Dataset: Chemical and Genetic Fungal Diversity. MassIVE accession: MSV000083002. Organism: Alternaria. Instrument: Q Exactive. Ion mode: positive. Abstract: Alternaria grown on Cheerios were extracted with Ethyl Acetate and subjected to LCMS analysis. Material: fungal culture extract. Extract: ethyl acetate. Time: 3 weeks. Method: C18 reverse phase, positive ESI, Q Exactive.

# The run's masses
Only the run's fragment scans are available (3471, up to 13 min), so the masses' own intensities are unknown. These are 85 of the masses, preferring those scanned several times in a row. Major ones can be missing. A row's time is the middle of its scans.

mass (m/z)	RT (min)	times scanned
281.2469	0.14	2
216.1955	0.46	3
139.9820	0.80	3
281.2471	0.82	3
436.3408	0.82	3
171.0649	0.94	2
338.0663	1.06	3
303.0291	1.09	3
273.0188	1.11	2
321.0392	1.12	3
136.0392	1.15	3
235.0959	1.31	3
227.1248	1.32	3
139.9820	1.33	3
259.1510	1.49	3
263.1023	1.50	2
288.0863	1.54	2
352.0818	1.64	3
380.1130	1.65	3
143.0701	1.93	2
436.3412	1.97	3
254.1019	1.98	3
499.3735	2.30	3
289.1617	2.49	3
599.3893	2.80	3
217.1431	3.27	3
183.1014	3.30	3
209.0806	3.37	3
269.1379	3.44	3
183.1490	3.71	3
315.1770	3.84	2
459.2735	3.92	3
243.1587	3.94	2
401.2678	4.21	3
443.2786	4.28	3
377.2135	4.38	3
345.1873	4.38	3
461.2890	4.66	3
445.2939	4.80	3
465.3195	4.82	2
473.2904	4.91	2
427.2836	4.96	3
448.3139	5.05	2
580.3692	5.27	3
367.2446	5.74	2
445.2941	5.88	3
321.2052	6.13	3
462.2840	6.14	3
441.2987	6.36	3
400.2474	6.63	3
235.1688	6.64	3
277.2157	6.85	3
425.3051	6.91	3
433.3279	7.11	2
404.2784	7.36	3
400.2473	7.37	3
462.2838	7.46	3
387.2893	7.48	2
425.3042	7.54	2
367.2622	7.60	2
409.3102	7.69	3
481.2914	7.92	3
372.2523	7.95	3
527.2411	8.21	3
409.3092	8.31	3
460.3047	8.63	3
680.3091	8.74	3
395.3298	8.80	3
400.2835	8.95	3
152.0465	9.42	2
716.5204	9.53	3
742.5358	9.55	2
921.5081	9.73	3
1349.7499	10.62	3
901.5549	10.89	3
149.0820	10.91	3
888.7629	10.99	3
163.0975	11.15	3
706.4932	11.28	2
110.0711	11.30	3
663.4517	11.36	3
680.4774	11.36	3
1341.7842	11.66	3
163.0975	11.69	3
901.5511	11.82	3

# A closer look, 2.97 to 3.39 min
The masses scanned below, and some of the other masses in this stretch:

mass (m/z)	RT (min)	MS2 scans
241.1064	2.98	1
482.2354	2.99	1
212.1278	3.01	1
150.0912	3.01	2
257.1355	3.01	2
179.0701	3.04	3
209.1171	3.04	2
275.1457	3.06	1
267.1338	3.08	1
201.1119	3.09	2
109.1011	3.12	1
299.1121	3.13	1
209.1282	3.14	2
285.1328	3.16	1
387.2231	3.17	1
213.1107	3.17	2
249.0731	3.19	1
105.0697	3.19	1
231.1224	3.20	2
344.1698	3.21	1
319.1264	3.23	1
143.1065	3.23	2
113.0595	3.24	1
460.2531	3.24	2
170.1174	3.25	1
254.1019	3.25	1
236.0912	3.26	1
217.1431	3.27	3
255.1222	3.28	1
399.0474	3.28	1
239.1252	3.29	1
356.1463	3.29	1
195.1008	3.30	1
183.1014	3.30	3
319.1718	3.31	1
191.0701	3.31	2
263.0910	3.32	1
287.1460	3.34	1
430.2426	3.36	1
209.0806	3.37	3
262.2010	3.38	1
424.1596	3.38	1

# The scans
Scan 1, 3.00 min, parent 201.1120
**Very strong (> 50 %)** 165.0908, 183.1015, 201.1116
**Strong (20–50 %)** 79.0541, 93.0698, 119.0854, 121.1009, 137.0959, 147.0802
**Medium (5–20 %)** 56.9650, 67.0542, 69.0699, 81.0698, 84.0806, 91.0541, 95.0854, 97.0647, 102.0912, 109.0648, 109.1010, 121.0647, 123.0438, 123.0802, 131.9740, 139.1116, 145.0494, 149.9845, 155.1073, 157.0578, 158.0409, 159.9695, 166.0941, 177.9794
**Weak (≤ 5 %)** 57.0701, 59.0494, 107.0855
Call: The ion is C10H17O4+. Confidence 1.00.
Peaks:
  m/z 201.1116 C10H17O4+ (precursor)
  m/z 183.1015 C10H15O3+ (loss of H2O)
  m/z 165.0908 C10H13O2+ (loss of 2 H2O)
  m/z 155.1073 C9H15O2+ (loss of CH2O2)
  m/z 147.0802 C10H11O+ (loss of 3 H2O)
  m/z 145.0494 C6H9O4+ (loss of C4H8)
  m/z 139.1116 C9H15O+ (loss of CH2O3)
  m/z 137.0959 C9H13O+ (loss of CH2O2 + H2O)
  m/z 123.0802 C8H11O+ (loss of C2H6O3)
  m/z 123.0438 C7H7O2+
  m/z 121.1009 C9H13+ (loss of CH4O4)
  m/z 121.0647 C8H9O+
  m/z 119.0854 C9H11+
  m/z 109.1010 C8H13+ (loss of C2H4O4)
  m/z 109.0648 C7H9O+ (loss of C3H8O3)
  m/z 107.0855 C8H11+ (loss of C2H6O4)
  m/z 97.0647 C6H9O+ (loss of C4H8O3)
  m/z 95.0854 C7H11+ (loss of C3H6O4)
  m/z 93.0698 C7H9+ (loss of C3H8O4)
  m/z 91.0541 C7H7+
  m/z 81.0698 C6H9+ (loss of C4H8O4)
  m/z 79.0541 C6H7+ (loss of C4H10O4)
  m/z 69.0699 C5H9+ (loss of C5H8O4)
  m/z 67.0542 C5H7+ (loss of C5H10O4)
  m/z 59.0494 C3H7O+ (loss of C7H10O3)
  m/z 57.0701 C4H9+ (loss of C6H8O4)

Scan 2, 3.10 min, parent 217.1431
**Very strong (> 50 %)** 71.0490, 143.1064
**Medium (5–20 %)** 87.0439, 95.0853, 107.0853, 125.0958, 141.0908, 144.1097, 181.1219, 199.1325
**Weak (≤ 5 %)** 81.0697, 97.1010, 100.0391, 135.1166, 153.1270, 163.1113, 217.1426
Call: Likely formula C11H20O4 ([M+H]+, ion C11H21O4+). Confidence 0.93.
Peaks:
  m/z 217.1426 C11H21O4+ (precursor)
  m/z 199.1325 C11H19O3+ (loss of H2O)
  m/z 181.1219 C11H17O2+ (loss of 2 H2O)
  m/z 153.1270 C10H17O+ (loss of CH2O2 + H2O)
  m/z 143.1064 C8H15O2+ (loss of C3H6O2)
  m/z 141.0908 C8H13O2+ (loss of C3H8O2)
  m/z 125.0958 C8H13O+ (loss of C3H8O3)
  m/z 107.0853 C8H11+
  m/z 95.0853 C7H11+ (loss of C4H10O4)
  m/z 87.0439 C4H7O2+ (loss of C7H14O2)
  m/z 81.0697 C6H9+ (loss of C5H12O4)
  m/z 71.0490 C4H7O+ (loss of C7H14O3)

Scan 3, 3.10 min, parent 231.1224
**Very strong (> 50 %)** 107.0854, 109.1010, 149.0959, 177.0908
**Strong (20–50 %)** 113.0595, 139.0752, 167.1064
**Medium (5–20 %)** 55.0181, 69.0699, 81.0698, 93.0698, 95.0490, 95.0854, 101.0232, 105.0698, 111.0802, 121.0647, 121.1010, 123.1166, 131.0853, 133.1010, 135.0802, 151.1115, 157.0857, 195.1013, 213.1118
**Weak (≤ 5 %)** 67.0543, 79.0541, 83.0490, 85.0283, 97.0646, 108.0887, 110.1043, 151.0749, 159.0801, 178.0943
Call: Likely formula C11H18O5 ([M+H]+, ion C11H19O5+). Confidence 0.91.
Peaks:
  m/z 213.1118 C11H17O4+ (loss of H2O)
  m/z 195.1013 C11H15O3+ (loss of 2 H2O)
  m/z 177.0908 C11H13O2+ (loss of 3 H2O)
  m/z 167.1064 C10H15O2+ (loss of CH2O2 + H2O)
  m/z 157.0857 C8H13O3+ (loss of C3H6O2)
  m/z 151.1115 C10H15O+ (loss of CH4O4)
  m/z 151.0749 C9H11O2+
  m/z 149.0959 C10H13O+
  m/z 139.0752 C8H11O2+ (loss of C3H8O3)
  m/z 135.0802 C9H11O+
  m/z 133.1010 C10H13+
  m/z 131.0853 C10H11+
  m/z 123.1166 C9H15+ (loss of C2H4O5)
  m/z 121.1010 C9H13+ (loss of C2H6O5)
  m/z 121.0647 C8H9O+
  m/z 113.0595 C6H9O2+ (loss of C5H10O3)
  m/z 111.0802 C7H11O+ (loss of C4H8O4)
  m/z 109.1010 C8H13+ (loss of C3H6O5)
  m/z 107.0854 C8H11+ (loss of C3H8O5)
  m/z 105.0698 C8H9+
  m/z 101.0232 C4H5O3+ (loss of C7H14O2)
  m/z 95.0854 C7H11+ (loss of C4H8O5)
  m/z 95.0490 C6H7O+ (loss of C5H12O4)
  m/z 93.0698 C7H9+ (loss of C4H10O5)
  m/z 81.0698 C6H9+ (loss of C5H10O5)
  m/z 69.0699 C5H9+ (loss of C6H10O5)
  m/z 67.0543 C5H7+ (loss of C6H12O5)
  m/z 55.0181 C3H3O+ (loss of C8H16O4)

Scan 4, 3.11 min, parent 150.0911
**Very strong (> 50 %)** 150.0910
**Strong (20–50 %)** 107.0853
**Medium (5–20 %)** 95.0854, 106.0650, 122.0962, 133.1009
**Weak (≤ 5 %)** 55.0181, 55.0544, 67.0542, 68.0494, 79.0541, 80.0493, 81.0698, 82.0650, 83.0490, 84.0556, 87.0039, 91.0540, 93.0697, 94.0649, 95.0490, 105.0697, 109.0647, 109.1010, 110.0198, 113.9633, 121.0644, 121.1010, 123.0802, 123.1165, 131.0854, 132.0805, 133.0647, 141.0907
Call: The ion is C9H12NO+. Confidence 0.99.
Peaks:
  m/z 150.0910 C9H12NO+ (precursor)
  m/z 132.0805 C9H10N+ (loss of H2O)
  m/z 123.0802 C8H11O+ (loss of HCN)
  m/z 122.0962 C8H12N+ (loss of CO)
  m/z 109.0647 C7H9O+ (loss of C2H3N)
  m/z 107.0853 C8H11+ (loss of HNCO)
  m/z 106.0650 C7H8N+ (loss of C2H4O)
  m/z 105.0697 C8H9+ (loss of CH3NO)
  m/z 95.0854 C7H11+ (loss of C2HNO)
  m/z 93.0697 C7H9+ (loss of C2H3NO)
  m/z 91.0540 C7H7+ (loss of C2H5NO)
  m/z 83.0490 C5H7O+ (loss of C4H5N)
  m/z 81.0698 C6H9+ (loss of C3H3NO)
  m/z 80.0493 C5H6N+ (loss of C4H6O)
  m/z 79.0541 C6H7+ (loss of C3H5NO)
  m/z 67.0542 C5H7+ (loss of C4H5NO)

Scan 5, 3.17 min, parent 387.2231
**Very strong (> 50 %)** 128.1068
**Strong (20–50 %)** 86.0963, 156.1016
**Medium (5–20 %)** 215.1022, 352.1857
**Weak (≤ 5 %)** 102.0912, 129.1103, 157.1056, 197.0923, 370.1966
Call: Likely formula C17H27N3O6 ([M+NH4]+, ion C17H31N4O6+). Confidence 0.95.
Peaks:
  m/z 352.1857 C17H26N3O5+ (loss of H2O + NH3)
  m/z 215.1022 C9H15N2O4+ (loss of C8H16N2O2)
  m/z 156.1016 C8H14NO2+
  m/z 128.1068 C7H14NO+
  m/z 86.0963 C5H12N+

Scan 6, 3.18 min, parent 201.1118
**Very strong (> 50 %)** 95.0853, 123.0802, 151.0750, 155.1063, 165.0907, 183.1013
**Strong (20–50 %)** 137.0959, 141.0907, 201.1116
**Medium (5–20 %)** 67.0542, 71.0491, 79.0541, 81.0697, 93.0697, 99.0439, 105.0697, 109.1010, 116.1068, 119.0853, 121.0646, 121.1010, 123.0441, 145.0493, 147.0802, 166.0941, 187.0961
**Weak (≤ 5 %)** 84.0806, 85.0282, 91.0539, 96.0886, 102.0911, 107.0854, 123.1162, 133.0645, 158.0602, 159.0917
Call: The ion is C10H17O4+. Confidence 0.99.
Peaks:
  m/z 201.1116 C10H17O4+ (precursor)
  m/z 187.0961 C9H15O4+ (loss of CH2)
  m/z 183.1013 C10H15O3+ (loss of H2O)
  m/z 165.0907 C10H13O2+ (loss of 2 H2O)
  m/z 155.1063 C9H15O2+ (loss of CH2O2)
  m/z 151.0750 C9H11O2+
  m/z 147.0802 C10H11O+ (loss of 3 H2O)
  m/z 145.0493 C6H9O4+ (loss of C4H8)
  m/z 141.0907 C8H13O2+ (loss of C2H4O2)
  m/z 137.0959 C9H13O+ (loss of CH2O2 + H2O)
  m/z 133.0645 C9H9O+
  m/z 123.1162 C9H15+ (loss of CH2O4)
  m/z 123.0802 C8H11O+ (loss of C2H6O3)
  m/z 123.0441 C7H7O2+
  m/z 121.1010 C9H13+ (loss of CH4O4)
  m/z 121.0646 C8H9O+
  m/z 119.0853 C9H11+
  m/z 109.1010 C8H13+ (loss of C2H4O4)
  m/z 107.0854 C8H11+ (loss of C2H6O4)
  m/z 105.0697 C8H9+
  m/z 99.0439 C5H7O2+ (loss of C5H10O2)
  m/z 95.0853 C7H11+ (loss of C3H6O4)
  m/z 93.0697 C7H9+ (loss of C3H8O4)
  m/z 91.0539 C7H7+
  m/z 85.0282 C4H5O2+ (loss of C6H12O2)
  m/z 81.0697 C6H9+ (loss of C4H8O4)
  m/z 79.0541 C6H7+ (loss of C4H10O4)
  m/z 71.0491 C4H7O+ (loss of C6H10O3)
  m/z 67.0542 C5H7+ (loss of C5H10O4)

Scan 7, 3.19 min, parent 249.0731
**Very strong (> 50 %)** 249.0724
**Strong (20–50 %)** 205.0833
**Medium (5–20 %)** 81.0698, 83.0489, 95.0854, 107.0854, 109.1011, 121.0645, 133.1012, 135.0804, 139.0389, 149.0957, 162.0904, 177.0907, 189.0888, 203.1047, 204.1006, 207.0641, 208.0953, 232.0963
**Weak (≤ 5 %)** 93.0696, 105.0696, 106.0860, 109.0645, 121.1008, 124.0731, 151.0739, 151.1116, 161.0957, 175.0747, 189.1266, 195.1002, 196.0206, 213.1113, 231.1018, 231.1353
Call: Likely formula C11H14O5 ([M+Na]+, ion C11H14NaO5+). Confidence 0.91.
Peaks:
  m/z 249.0724 C11H14NaO5+ (precursor)
  m/z 207.0641 C11H11O4+
  m/z 205.0833 C10H14NaO3+ (loss of CO2)
  m/z 175.0747 C11H11O2+
  m/z 139.0389 C7H7O3+ (loss of C4H7NaO2)
  m/z 135.0804 C9H11O+ (loss of C2H3NaO4)
  m/z 121.1008 C9H13+ (loss of C2HNaO5)
  m/z 121.0645 C8H9O+ (loss of C3H5NaO4)
  m/z 109.1011 C8H13+ (loss of C3HNaO5)
  m/z 109.0645 C7H9O+ (loss of C4H5NaO4)
  m/z 107.0854 C8H11+ (loss of C3H3NaO5)
  m/z 105.0696 C8H9+ (loss of C3H5NaO5)
  m/z 95.0854 C7H11+ (loss of C4H3NaO5)
  m/z 93.0696 C7H9+ (loss of C4H5NaO5)
  m/z 83.0489 C5H7O+ (loss of C6H7NaO4)
  m/z 81.0698 C6H9+ (loss of C5H5NaO5)

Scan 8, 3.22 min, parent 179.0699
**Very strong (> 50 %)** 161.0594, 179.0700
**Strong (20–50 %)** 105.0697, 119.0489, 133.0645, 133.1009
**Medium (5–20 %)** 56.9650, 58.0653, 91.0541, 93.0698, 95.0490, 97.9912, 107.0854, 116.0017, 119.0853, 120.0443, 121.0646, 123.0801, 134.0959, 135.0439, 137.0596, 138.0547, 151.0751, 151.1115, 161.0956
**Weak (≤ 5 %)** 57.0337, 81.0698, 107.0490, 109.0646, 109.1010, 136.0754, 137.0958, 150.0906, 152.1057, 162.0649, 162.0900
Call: The ion is C10H11O3+. Possibly formed in the source. Confidence 1.00.
Peaks:
  m/z 179.0700 C10H11O3+ (precursor)
  m/z 161.0594 C10H9O2+ (loss of H2O)
  m/z 151.0751 C9H11O2+ (loss of CO)
  m/z 137.0596 C8H9O2+ (loss of C2H2O)
  m/z 135.0439 C8H7O2+ (loss of C2H4O)
  m/z 133.0645 C9H9O+ (loss of CH2O2)
  m/z 123.0801 C8H11O+ (loss of C2O2)
  m/z 121.0646 C8H9O+ (loss of C2H2O2)
  m/z 119.0489 C8H7O+ (loss of C2H4O2)
  m/z 109.0646 C7H9O+ (loss of C3H2O2)
  m/z 107.0854 C8H11+ (loss of C2O3)
  m/z 107.0490 C7H7O+ (loss of C3H4O2)
  m/z 105.0697 C8H9+ (loss of C2H2O3)
  m/z 95.0490 C6H7O+ (loss of C4H4O2)
  m/z 93.0698 C7H9+ (loss of C3H2O3)
  m/z 91.0541 C7H7+ (loss of C3H4O3)
  m/z 81.0698 C6H9+ (loss of C4H2O3)
  m/z 57.0337 C3H5O+ (loss of C7H6O2)

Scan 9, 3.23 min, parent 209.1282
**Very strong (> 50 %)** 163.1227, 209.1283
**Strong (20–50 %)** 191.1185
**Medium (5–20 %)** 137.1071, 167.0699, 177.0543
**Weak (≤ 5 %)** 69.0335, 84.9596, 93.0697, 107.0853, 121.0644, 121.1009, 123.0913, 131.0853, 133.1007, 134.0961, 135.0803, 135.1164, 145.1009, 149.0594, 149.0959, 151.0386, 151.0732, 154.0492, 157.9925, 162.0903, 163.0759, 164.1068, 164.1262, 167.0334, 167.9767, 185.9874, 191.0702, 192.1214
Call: The ion is C11H17N2O2+. Confidence 0.98.
Peaks:
  m/z 209.1283 C11H17N2O2+ (precursor)
  m/z 191.1185 C11H15N2O+ (loss of H2O)
  m/z 163.1227 C10H15N2+ (loss of CH2O2)
  m/z 149.0959 C10H13O+ (loss of CH4N2O)
  m/z 137.1071 C8H13N2+ (loss of C3H4O2)
  m/z 134.0961 C9H12N+ (loss of C2H5NO2)
  m/z 131.0853 C10H11+ (loss of CH6N2O2)
  m/z 123.0913 C7H11N2+ (loss of C4H6O2)
  m/z 121.1009 C9H13+ (loss of C2H4N2O2)
  m/z 107.0853 C8H11+ (loss of C3H6N2O2)

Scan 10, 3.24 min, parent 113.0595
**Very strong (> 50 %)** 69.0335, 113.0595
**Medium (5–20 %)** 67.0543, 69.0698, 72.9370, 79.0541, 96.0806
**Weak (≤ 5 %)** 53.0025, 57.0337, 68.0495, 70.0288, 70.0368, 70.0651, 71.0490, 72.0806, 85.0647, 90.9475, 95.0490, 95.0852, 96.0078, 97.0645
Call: The ion is C6H9O2+. Possibly formed in the source. Confidence 1.00.
Peaks:
  m/z 113.0595 C6H9O2+ (precursor)
  m/z 95.0490 C6H7O+ (loss of H2O)
  m/z 71.0490 C4H7O+ (loss of C2H2O)
  m/z 69.0698 C5H9+ (loss of CO2)
  m/z 69.0335 C4H5O+ (loss of C2H4O)
  m/z 67.0543 C5H7+ (loss of CH2O2)

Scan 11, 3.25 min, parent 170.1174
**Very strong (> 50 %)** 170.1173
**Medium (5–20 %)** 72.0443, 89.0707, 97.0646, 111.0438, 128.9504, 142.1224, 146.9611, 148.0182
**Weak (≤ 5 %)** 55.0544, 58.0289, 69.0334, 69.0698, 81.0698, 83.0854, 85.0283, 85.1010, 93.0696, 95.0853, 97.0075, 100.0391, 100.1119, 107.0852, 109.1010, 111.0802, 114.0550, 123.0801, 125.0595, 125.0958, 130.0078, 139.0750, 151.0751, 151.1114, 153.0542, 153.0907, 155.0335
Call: Likely formula C9H15NO2 ([M+H]+, ion C9H16NO2+). Confidence 0.89.
Peaks:
  m/z 170.1173 C9H16NO2+ (precursor)
  m/z 153.0907 C9H13O2+ (loss of NH3)
  m/z 142.1224 C8H16NO+ (loss of CO)
  m/z 139.0750 C8H11O2+ (loss of CH5N)
  m/z 125.0958 C8H13O+ (loss of CH3NO)
  m/z 125.0595 C7H9O2+ (loss of C2H7N)
  m/z 123.0801 C8H11O+ (loss of CH5NO)
  m/z 114.0550 C5H8NO2+ (loss of C4H8)
  m/z 111.0802 C7H11O+ (loss of C2H5NO)
  m/z 111.0438 C6H7O2+ (loss of C3H9N)
  m/z 109.1010 C8H13+ (loss of CH3NO2)
  m/z 107.0852 C8H11+ (loss of CH5NO2)
  m/z 100.1119 C6H14N+ (loss of C3H2O2)
  m/z 100.0391 C4H6NO2+ (loss of C5H10)
  m/z 97.0646 C6H9O+ (loss of C3H7NO)
  m/z 95.0853 C7H11+ (loss of C2H5NO2)
  m/z 93.0696 C7H9+ (loss of C2H7NO2)
  m/z 85.1010 C6H13+ (loss of C3H3NO2)
  m/z 85.0283 C4H5O2+ (loss of C5H11N)
  m/z 83.0854 C6H11+ (loss of C3H5NO2)
  m/z 81.0698 C6H9+ (loss of C3H7NO2)
  m/z 72.0443 C3H6NO+ (loss of C6H10O)
  m/z 69.0698 C5H9+ (loss of C4H7NO2)
  m/z 69.0334 C4H5O+ (loss of C5H11NO)
  m/z 58.0289 C2H4NO+ (loss of C7H12O)
  m/z 55.0544 C4H7+ (loss of C5H9NO2)

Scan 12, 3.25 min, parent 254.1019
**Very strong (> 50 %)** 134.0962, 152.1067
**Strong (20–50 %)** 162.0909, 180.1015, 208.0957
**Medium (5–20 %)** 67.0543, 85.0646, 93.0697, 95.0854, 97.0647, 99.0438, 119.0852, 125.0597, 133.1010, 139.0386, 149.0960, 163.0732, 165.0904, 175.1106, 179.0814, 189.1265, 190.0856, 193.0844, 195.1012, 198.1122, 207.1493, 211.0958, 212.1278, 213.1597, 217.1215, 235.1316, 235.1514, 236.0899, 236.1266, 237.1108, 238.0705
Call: The ion is C12H16NO5+. Confidence 1.00.
Peaks:
  m/z 238.0705 C11H12NO5+ (loss of CH4)
  m/z 211.0958 C11H15O4+ (loss of HNCO)
  m/z 208.0957 C11H14NO3+ (loss of CH2O2)
  m/z 198.1122 C10H16NO3+ (loss of C2O2)
  m/z 195.1012 C11H15O3+ (loss of CHNO2)
  m/z 190.0856 C11H12NO2+ (loss of CH2O2 + H2O)
  m/z 180.1015 C10H14NO2+ (loss of C2H2O3)
  m/z 165.0904 C10H13O2+ (loss of C2H3NO3)
  m/z 162.0909 C10H12NO+ (loss of C2H4O4)
  m/z 152.1067 C9H14NO+ (loss of C3H2O4)
  m/z 149.0960 C10H13O+ (loss of C2H3NO4)
  m/z 139.0386 C7H7O3+ (loss of C5H9NO2)
  m/z 134.0962 C9H12N+ (loss of C3H4O5)
  m/z 133.1010 C10H13+ (loss of C2H3NO5)
  m/z 125.0597 C7H9O2+ (loss of C5H7NO3)
  m/z 119.0852 C9H11+ (loss of C3H5NO5)
  m/z 99.0438 C5H7O2+ (loss of C7H9NO3)
  m/z 97.0647 C6H9O+ (loss of C6H7NO4)
  m/z 95.0854 C7H11+ (loss of C5H5NO5)
  m/z 93.0697 C7H9+ (loss of C5H7NO5)
  m/z 85.0646 C5H9O+ (loss of C7H7NO4)
  m/z 67.0543 C5H7+ (loss of C7H9NO5)

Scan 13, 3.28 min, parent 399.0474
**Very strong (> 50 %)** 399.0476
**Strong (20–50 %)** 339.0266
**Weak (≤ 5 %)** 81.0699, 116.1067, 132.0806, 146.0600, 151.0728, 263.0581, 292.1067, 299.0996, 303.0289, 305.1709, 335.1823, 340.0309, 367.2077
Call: Likely formula C15H18Cl2N2O5 ([M+Na]+, ion C15H18Cl2N2NaO5+). Another ion of the same compound would help confirm this. Confidence 0.71.
Peaks:
  m/z 399.0476 C15H18Cl2N2NaO5+ (precursor)
  m/z 339.0266 C13H14Cl2N2NaO3+ (loss of C2H4O2)
  m/z 303.0289 C12H13Cl2N2O3+ (loss of C3H5NaO2)
  m/z 299.0996 C14H16N2NaO4+ (loss of CH2Cl2O)
  m/z 132.0806 C9H10N+

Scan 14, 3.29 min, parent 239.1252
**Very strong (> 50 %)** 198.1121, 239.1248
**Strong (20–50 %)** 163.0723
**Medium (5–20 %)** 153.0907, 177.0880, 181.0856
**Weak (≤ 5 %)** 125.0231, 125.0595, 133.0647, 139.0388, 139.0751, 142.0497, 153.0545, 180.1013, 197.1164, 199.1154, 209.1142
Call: Elutes with scan 2, and together they fit one molecule, C11H20O4, as [M+H]+ there and [M+Na]+ here. That would make the ion C11H20NaO4+.

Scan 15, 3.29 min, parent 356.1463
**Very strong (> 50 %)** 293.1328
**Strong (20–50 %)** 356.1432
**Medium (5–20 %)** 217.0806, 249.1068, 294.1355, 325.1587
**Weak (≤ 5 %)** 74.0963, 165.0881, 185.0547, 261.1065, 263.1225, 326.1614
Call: The ion is C18H23NNaO5+. Another ion of the same compound would help confirm this. Much of the strong signal is not assigned to this ion.

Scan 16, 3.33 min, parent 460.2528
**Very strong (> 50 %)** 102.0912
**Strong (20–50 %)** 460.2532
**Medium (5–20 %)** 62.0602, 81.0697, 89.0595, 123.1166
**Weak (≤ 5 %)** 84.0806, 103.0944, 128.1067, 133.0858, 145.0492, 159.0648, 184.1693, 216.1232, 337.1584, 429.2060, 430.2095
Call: Likely formula C22H37NO9 ([M+H]+, ion C22H38NO9+). This scan alone may not settle the call. Confidence 0.70.
Candidates for C22H37NO9 [M+H]+, with the chance of each:
  COC(=O)CCC(=O)OCCOC(=O)CCC(=O)OCCN1C(C)(C)CC(O)CC1(C)C (in silico), p=11%
  other, p=89%
Peaks:
  m/z 460.2532 C22H38NO9+ (precursor)
  m/z 159.0648 C7H11O4+
  m/z 133.0858 C6H13O3+
  m/z 128.1067 C7H14NO+
  m/z 123.1166 C9H15+
  m/z 102.0912 C5H12NO+
  m/z 89.0595 C4H9O2+
  m/z 84.0806 C5H10N+
  m/z 81.0697 C6H9+
  m/z 62.0602 C2H8NO+

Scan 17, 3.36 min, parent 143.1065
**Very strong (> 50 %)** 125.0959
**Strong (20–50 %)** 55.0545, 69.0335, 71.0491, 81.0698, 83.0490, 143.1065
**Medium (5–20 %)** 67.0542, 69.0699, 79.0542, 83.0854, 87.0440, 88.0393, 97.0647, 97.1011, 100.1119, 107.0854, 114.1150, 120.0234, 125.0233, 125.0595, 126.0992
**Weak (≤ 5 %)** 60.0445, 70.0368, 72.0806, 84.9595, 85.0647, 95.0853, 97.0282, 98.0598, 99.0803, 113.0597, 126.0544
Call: The ion is C8H15O2+. Possibly formed in the source. Confidence 0.99.
Peaks:
  m/z 143.1065 C8H15O2+ (precursor)
  m/z 125.0959 C8H13O+ (loss of H2O)
  m/z 107.0854 C8H11+ (loss of 2 H2O)
  m/z 99.0803 C6H11O+ (loss of C2H4O)
  m/z 97.1011 C7H13+ (loss of CH2O2)
  m/z 97.0647 C6H9O+ (loss of C2H6O)
  m/z 87.0440 C4H7O2+ (loss of C4H8)
  m/z 83.0854 C6H11+ (loss of C2H4O2)
  m/z 83.0490 C5H7O+ (loss of C3H8O)
  m/z 81.0698 C6H9+ (loss of C2H6O2)
  m/z 79.0542 C6H7+
  m/z 71.0491 C4H7O+ (loss of C4H8O)
  m/z 69.0699 C5H9+ (loss of C3H6O2)
  m/z 69.0335 C4H5O+ (loss of C4H10O)
  m/z 67.0542 C5H7+ (loss of C3H8O2)
  m/z 55.0545 C4H7+ (loss of C4H8O2)

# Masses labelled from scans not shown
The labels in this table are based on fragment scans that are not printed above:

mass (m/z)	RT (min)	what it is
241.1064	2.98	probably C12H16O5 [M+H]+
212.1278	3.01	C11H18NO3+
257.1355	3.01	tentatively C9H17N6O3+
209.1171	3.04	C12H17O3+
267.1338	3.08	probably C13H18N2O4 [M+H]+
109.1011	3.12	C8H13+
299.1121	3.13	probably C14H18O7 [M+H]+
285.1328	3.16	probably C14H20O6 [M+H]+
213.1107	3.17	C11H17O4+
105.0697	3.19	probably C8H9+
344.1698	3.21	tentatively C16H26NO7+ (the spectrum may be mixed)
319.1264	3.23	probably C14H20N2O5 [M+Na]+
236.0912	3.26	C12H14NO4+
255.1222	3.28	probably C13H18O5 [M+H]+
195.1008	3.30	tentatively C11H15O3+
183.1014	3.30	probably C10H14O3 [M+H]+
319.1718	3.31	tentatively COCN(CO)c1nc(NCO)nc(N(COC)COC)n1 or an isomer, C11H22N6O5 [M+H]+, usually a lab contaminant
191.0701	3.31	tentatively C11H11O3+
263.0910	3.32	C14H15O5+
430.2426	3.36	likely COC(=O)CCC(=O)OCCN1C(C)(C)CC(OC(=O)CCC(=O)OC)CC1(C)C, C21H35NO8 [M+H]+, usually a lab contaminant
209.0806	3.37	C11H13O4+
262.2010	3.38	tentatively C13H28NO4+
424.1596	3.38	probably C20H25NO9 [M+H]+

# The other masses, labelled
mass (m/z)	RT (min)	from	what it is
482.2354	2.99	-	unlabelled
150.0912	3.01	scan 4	C9H12NO+
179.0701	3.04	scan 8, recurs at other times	C10H11O3+ (perhaps background, or a peak's tail)
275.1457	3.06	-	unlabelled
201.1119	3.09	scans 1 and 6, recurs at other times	C10H17O4+ (perhaps background, or a peak's tail)
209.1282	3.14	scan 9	C11H17N2O2+
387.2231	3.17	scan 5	probably C17H27N3O6 [M+NH4]+
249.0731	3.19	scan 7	probably C11H14O5 [M+Na]+
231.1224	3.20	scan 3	probably C11H18O5 [M+H]+
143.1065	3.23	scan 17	C8H15O2+
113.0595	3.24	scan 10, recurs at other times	C6H9O2+ (perhaps background, or a peak's tail)
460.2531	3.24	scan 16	probably C22H37NO9 [M+H]+
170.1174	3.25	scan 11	probably C9H15NO2 [M+H]+
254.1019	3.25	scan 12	C12H16NO5+
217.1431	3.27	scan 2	probably C11H20O4 [M+H]+
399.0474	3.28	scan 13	probably C15H18Cl2N2O5 [M+Na]+
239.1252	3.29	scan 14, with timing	probably [M+Na]+ of the molecule that gives 217.1431 (C11H20O4)
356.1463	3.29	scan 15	probably C18H23NNaO5+ (the spectrum may be mixed)
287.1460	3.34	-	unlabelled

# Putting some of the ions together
- At 3.27 min, 2 masses probably come from one molecule, C11H20O4: 217.1431 [M+H]+ and 239.1252 [M+Na]+.